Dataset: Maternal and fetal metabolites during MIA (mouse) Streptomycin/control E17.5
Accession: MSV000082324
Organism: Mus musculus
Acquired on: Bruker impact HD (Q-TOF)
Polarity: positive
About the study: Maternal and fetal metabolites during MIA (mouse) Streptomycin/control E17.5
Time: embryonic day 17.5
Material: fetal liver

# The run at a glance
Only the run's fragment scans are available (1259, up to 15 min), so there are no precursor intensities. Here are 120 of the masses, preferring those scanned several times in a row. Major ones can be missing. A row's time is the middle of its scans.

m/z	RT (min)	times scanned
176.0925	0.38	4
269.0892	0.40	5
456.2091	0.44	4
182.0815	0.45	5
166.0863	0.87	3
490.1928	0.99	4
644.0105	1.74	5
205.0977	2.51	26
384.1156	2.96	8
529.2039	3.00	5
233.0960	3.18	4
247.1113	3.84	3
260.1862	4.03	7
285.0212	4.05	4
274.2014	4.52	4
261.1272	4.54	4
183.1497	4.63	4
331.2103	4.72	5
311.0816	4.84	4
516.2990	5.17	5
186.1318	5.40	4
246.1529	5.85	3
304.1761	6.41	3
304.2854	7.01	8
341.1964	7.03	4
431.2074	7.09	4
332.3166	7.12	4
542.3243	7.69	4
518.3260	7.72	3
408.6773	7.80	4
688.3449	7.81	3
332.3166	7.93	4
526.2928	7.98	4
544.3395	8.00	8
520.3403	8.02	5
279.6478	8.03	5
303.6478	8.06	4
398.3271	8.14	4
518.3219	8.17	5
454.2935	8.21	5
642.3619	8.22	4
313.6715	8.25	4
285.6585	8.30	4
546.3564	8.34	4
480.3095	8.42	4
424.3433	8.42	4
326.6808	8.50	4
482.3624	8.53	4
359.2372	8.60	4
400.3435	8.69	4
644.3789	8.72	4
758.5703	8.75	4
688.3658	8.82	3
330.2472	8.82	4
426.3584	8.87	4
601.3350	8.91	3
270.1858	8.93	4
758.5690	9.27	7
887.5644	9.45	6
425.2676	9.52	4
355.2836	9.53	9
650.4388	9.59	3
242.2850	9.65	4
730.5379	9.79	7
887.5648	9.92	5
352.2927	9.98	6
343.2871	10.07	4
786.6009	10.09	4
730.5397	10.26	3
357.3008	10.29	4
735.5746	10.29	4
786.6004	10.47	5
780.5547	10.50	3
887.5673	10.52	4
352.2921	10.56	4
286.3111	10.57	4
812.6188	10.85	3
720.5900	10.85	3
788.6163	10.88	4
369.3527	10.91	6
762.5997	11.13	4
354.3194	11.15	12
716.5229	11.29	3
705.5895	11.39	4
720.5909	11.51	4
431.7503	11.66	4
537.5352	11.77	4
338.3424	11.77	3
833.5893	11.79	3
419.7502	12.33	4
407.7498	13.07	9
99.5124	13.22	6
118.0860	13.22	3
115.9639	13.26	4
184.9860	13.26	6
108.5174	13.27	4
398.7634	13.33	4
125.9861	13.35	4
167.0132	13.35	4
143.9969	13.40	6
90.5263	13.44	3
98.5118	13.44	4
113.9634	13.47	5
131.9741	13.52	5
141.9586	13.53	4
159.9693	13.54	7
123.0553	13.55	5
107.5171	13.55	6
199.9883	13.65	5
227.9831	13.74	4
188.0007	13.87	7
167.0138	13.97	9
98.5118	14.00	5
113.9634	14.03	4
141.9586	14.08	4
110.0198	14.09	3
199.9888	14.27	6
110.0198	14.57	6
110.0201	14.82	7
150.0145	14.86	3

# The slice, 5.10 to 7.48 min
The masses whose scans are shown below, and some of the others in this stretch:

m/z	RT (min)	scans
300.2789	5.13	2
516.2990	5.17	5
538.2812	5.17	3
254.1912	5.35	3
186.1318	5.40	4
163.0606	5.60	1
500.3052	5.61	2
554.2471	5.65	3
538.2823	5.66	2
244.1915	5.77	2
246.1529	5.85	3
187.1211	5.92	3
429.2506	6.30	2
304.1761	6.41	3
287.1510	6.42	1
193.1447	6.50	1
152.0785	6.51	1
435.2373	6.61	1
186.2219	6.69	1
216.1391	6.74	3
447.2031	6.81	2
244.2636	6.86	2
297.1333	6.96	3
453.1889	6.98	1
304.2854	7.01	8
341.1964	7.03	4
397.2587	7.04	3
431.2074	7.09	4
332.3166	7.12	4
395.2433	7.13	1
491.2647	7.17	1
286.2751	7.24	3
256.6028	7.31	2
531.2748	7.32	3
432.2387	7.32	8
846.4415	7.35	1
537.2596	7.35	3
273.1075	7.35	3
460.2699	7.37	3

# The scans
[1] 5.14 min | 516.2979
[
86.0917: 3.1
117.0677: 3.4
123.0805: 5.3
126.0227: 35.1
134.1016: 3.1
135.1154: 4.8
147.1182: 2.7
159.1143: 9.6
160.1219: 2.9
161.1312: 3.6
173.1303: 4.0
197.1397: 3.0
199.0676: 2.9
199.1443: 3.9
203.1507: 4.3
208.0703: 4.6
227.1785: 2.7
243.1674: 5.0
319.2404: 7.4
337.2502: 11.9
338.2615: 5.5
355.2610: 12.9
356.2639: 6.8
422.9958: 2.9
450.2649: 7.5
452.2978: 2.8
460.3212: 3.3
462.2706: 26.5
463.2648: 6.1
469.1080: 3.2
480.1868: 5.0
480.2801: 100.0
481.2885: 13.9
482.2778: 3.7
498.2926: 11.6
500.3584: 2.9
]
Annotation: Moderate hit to taurohyocholic acid, OC1C(O)C2CC(O)CCC2(C)C2CCC3(C)C(C(C)CCC(=O)NCCS(=O)(=O)O)CCC3C12; C26H45NO7S as [M+H]+. The formula is firmer than the structure.
Peak formulas, by exact mass:
- 498.2926 = C26H44NO6S+ loss of H2O
- 480.2801 = C26H42NO5S+ loss of 2 H2O
- 462.2706 = C26H40NO4S+ loss of 3 H2O
- 356.2639 = C20H38NO2S+ loss of C6H8O5
- 355.2610 = C24H35O2+
- 319.2404 = C24H31+
- 126.0227 = C2H8NO3S+

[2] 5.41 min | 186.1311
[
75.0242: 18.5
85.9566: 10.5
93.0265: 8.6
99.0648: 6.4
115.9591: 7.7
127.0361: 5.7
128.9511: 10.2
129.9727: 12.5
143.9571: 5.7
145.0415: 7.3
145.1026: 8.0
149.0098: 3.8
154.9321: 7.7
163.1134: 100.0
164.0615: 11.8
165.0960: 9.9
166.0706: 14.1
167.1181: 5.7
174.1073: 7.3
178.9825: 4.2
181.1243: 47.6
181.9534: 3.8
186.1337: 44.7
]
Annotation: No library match. No formula scored well.

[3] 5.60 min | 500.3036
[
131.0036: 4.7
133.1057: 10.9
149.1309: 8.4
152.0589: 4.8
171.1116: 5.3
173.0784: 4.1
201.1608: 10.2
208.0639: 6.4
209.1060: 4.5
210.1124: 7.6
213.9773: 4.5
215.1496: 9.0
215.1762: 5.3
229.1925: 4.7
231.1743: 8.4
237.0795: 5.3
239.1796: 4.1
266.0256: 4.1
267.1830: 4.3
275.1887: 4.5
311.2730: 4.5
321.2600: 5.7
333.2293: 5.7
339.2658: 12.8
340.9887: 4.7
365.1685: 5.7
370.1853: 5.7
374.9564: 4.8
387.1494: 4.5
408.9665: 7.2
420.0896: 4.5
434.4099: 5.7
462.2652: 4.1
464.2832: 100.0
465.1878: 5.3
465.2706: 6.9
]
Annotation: The ion is C26H46NO6S+.
Peak formulas, by exact mass:
- 465.2706 = C26H41O5S+ loss of H2O + NH3
- 464.2832 = C26H42NO4S+ loss of 2 H2O
- 333.2293 = C17H33O6+ loss of C9H13NS
- 311.2730 = C23H35+
- 239.1796 = C18H23+
- 237.0795 = C9H17O5S+
- 231.1743 = C16H23O+
- 210.1124 = C11H16NO3+
- 208.0639 = C7H14NO4S+
- 133.1057 = C7H17S+
Chance of each structure for C26H45NO6S [M+H]+:
- Taurodeoxycholic acid, CC(CCC(=O)NCCS(=O)(=O)O)C1CCC2C3CCC4CC(O)CCC4(C)C3CC(O)C12C: 29%
- CC(CCC(=O)NCCS(=O)(=O)O)C1CCC2C1C(C)CC1C2C(O)CC2CC(O)CCC21C: 9%
- Taurochenodeoxycholic acid, CC(CCC(=O)NCCS(=O)(=O)O)C1CCC2C3C(O)CC4CC(O)CCC4(C)C3CCC12C: 4%
- something else: 58%

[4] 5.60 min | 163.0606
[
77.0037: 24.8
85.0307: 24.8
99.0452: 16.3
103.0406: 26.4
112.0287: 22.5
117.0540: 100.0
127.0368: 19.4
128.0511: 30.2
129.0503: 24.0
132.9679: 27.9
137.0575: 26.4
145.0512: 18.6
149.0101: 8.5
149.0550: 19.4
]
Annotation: The ion is C6H11O5+. Some main peaks are unassigned, so the spectrum may be mixed.

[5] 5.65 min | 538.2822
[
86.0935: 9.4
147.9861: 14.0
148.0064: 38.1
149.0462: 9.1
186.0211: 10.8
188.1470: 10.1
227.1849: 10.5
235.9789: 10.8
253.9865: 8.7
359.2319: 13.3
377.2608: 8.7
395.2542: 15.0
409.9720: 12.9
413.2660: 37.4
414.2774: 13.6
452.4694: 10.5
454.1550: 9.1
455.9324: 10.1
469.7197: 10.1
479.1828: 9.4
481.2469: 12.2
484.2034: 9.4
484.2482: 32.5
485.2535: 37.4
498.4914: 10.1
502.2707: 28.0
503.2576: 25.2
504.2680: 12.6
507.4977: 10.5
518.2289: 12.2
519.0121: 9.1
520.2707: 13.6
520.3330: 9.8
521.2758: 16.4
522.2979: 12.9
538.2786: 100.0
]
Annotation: Likely Taurocholic acid, CC(CCC(=O)NCCS(=O)(=O)O)C1CCC2C3C(O)CC4CC(O)CCC4(C)C3CC(O)C12C or a close isomer (C26H45NO7S, [M+Na]+).
Peak formulas, by exact mass:
- 538.2786 = C26H45NNaO7S+ (precursor)
- 520.2707 = C26H43NNaO6S+ loss of H2O
- 485.2535 = C23H42NaO7S+ loss of C3H3N
- 413.2660 = C24H38NaO4+ loss of C2H7NO3S
- 227.1849 = C14H27S+
- 188.1470 = C10H22NS+
- 148.0064 = C4H6NO3S+
Chance of each structure for C26H45NO7S [M+Na]+:
- Taurocholic acid, CC(CCC(=O)NCCS(=O)(=O)O)C1CCC2C3C(O)CC4CC(O)CCC4(C)C3CC(O)C12C: 20%
- CC(CCC(=O)NCCS(=O)(=O)O)C1CCC2C3(O)CCC4CC(O)CCC4(C)C3CC(O)C12C: 7%
- taurohyocholic acid, CC(CCC(=O)NCCS(=O)(=O)O)C1CCC2C3C(O)C(O)C4CC(O)CCC4(C)C3CCC12C: 5%
- CC(CCC(=O)NCCS(=O)(=O)O)C1CCC2C3CC(O)C4CC(O)CCC4(C)C3CC(O)C12C: 5%
- something else: 63%

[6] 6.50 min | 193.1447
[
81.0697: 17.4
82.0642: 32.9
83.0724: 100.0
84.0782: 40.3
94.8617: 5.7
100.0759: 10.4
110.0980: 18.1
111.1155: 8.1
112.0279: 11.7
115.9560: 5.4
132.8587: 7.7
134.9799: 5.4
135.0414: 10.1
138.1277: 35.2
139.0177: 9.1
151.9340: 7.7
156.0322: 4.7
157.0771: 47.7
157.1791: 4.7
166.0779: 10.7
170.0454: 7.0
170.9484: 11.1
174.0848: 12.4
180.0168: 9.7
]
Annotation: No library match. No formula scored well. Small ions: 138.1277 C9H16N+, 110.0980 C7H12N+.

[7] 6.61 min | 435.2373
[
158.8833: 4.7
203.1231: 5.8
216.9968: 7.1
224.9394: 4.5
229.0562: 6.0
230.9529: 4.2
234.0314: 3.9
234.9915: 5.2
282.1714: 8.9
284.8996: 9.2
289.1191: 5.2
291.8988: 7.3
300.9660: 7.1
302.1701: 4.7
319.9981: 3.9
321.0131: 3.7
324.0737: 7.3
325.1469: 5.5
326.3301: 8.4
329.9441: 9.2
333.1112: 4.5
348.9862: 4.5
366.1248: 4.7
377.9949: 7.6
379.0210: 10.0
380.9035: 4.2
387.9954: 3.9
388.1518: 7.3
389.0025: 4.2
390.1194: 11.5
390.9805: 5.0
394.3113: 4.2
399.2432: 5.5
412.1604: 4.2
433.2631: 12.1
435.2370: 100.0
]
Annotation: Tentative composition C22H36NaO7+. Another ion of the same compound would help confirm this.

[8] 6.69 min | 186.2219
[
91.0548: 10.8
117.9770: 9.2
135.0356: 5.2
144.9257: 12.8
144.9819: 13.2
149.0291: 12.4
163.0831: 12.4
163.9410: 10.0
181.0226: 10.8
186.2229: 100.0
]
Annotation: Tentative composition C12H28N+.

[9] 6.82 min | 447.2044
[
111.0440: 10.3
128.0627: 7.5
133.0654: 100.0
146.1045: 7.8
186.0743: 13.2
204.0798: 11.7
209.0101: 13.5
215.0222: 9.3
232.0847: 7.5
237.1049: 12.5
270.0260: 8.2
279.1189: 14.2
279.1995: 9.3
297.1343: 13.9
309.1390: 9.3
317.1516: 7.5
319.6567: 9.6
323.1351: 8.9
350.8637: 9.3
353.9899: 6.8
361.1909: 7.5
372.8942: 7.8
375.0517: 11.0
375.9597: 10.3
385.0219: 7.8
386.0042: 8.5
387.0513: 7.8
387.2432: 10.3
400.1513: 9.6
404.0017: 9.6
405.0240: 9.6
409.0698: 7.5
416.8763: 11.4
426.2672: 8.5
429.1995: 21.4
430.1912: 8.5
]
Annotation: Tentative composition C24H31O8+. This scan alone may not settle the call.
Peak formulas, by exact mass:
- 297.1343 = C15H21O6+ loss of C9H10O2
- 209.0101 = C9H5O6+
- 133.0654 = C9H9O+
- 111.0440 = C6H7O2+

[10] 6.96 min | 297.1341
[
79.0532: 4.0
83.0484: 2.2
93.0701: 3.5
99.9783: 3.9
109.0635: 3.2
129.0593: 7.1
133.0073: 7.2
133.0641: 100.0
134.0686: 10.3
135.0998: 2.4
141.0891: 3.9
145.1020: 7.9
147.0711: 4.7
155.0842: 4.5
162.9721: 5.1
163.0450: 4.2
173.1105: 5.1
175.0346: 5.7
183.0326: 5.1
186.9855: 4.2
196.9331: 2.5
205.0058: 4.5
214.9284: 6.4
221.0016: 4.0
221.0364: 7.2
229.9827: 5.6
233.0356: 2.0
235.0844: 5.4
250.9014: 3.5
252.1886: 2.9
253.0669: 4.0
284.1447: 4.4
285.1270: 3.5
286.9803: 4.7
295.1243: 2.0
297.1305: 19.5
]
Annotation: Tentative composition C15H21O6+. Possibly formed in the source.
Peak formulas, by exact mass:
- 145.1020 = C11H13+ loss of C4H8O6
- 133.0641 = C9H9O+ loss of C6H12O5
- 79.0532 = C6H7+

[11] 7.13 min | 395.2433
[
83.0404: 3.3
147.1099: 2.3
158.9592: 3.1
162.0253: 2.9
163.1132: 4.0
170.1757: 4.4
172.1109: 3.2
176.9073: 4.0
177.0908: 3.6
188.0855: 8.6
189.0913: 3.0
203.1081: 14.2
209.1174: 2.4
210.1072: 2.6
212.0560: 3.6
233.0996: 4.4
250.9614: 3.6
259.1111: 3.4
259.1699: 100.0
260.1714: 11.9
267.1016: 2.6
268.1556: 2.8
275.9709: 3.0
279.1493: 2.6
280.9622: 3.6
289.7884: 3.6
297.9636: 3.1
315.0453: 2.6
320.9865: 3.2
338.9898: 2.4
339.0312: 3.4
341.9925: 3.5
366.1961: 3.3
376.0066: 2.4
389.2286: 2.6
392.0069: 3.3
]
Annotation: Tentative composition C22H35O6+.
Peak formulas, by exact mass:
- 259.1699 = C17H23O2+ loss of C5H12O4
- 203.1081 = C13H15O2+ loss of C9H20O4

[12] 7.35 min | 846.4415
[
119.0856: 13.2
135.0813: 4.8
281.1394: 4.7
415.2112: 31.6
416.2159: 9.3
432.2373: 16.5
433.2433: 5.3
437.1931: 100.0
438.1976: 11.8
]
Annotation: Tentative composition C48H64NO12+. Another ion of the same compound would help confirm this.
Peak formulas, by exact mass:
- 437.1931 = C33H25O+
- 432.2373 = C24H34NO6+
- 415.2112 = C24H31O6+
- 281.1394 = C15H21O5+
- 135.0813 = C9H11O+
- 119.0856 = C9H11+

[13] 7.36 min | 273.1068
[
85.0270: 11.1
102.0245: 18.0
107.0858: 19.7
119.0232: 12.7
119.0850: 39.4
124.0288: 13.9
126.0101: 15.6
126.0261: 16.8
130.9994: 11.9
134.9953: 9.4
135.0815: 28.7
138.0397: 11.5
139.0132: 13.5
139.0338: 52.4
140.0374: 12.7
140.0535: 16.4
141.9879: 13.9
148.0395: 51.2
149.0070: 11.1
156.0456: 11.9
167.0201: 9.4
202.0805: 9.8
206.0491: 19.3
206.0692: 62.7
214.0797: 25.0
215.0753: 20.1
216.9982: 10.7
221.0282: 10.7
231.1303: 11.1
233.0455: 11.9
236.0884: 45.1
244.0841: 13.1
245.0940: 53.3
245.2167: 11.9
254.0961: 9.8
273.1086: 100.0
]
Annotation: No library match. No formula scored well. Small ions: 139.0132 C5H3N2O3+, 135.0815 C9H11O+, 107.0858 C8H11+.

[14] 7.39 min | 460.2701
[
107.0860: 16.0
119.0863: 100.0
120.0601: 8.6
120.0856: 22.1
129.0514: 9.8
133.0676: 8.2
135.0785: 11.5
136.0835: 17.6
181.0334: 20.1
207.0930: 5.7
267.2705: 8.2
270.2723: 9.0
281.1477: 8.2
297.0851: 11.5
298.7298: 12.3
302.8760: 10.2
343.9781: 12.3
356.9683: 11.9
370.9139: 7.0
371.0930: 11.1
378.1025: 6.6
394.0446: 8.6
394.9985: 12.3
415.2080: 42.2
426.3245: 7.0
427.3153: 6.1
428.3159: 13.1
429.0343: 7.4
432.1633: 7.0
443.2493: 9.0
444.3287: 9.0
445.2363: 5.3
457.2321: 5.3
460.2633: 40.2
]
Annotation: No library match. No formula scored well. Small ions: 119.0863 C9H11+, 107.0860 C8H11+.

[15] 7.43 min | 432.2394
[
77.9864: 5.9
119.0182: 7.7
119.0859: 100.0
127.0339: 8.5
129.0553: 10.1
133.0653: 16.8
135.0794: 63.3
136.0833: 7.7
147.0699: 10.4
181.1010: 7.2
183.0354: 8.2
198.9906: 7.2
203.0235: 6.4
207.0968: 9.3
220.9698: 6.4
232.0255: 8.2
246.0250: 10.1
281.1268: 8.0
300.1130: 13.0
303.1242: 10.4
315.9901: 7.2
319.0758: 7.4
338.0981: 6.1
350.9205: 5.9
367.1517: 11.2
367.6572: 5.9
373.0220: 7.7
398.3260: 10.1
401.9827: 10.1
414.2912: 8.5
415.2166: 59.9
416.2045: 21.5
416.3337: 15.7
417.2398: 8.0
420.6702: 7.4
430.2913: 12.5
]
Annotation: Tentative composition C24H34NO6+.
Peak formulas, by exact mass:
- 416.2045 = C23H30NO6+ loss of CH4
- 303.1242 = C17H19O5+ loss of C7H15NO
- 232.0255 = C11H6NO5+
- 181.1010 = C14H13+
- 135.0794 = C9H11O+
- 133.0653 = C9H9O+
- 129.0553 = C6H9O3+
- 119.0859 = C9H11+

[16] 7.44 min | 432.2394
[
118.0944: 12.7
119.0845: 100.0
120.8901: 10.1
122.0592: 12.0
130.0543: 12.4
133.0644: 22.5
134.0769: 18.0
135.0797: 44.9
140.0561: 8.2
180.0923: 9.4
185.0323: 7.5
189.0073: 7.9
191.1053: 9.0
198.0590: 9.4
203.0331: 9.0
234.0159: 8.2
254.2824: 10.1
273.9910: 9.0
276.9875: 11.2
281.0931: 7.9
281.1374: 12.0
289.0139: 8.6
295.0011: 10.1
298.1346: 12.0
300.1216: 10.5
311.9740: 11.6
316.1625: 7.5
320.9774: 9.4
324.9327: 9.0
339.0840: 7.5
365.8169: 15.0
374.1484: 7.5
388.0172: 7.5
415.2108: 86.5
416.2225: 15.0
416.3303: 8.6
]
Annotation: Tentative composition C24H34NO6+.
Peak formulas, by exact mass:
- 415.2108 = C24H31O6+ loss of NH3
- 300.1216 = C17H18NO4+ loss of C7H16O2
- 281.1374 = C15H21O5+ loss of C9H13NO
- 203.0331 = C11H7O4+
- 140.0561 = C3H10NO5+
- 135.0797 = C9H11O+
- 133.0644 = C9H9O+
- 122.0592 = C7H8NO+
- 119.0845 = C9H11+

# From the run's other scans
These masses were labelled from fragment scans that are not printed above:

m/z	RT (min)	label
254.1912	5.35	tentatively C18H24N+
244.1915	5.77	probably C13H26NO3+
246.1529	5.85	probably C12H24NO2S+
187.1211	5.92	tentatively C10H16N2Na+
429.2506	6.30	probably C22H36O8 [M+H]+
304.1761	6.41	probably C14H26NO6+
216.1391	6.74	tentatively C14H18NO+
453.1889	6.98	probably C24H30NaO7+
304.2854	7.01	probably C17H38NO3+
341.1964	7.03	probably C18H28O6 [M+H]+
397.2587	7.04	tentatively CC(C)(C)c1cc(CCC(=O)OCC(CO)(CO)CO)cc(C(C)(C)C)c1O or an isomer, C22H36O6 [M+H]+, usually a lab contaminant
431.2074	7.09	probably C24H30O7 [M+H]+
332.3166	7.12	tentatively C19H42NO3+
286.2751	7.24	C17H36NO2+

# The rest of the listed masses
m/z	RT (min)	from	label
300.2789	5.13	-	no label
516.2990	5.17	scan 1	tentatively taurohyocholic acid or an isomer, C26H45NO7S [M+H]+
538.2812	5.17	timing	probably [M+Na]+ of the molecule that gives 516.2990 (tentatively taurohyocholic acid or an isomer)
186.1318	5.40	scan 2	no label
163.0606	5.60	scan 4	probably C6H11O5+ (the spectrum may be mixed)
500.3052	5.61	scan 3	C26H46NO6S+
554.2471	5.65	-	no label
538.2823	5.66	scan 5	likely Taurocholic acid or an isomer, C26H45NO7S [M+Na]+
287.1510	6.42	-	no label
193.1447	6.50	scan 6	no label
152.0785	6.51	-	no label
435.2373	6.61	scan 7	tentatively C22H36NaO7+
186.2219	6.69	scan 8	tentatively C12H28N+
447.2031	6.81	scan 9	tentatively C24H31O8+
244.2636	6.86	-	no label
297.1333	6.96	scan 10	tentatively C15H21O6+
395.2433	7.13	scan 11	tentatively C22H35O6+
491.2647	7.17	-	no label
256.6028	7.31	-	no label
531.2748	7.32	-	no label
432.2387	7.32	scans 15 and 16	tentatively C24H34NO6+
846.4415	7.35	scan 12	tentatively C48H64NO12+
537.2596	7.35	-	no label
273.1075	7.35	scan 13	no label
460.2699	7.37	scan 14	no label

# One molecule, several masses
- At 5.17 min, 2 masses probably come from one molecule, tentatively taurohyocholic acid or an isomer (C26H45NO7S): 516.2990 [M+H]+ and 538.2812 [M+Na]+.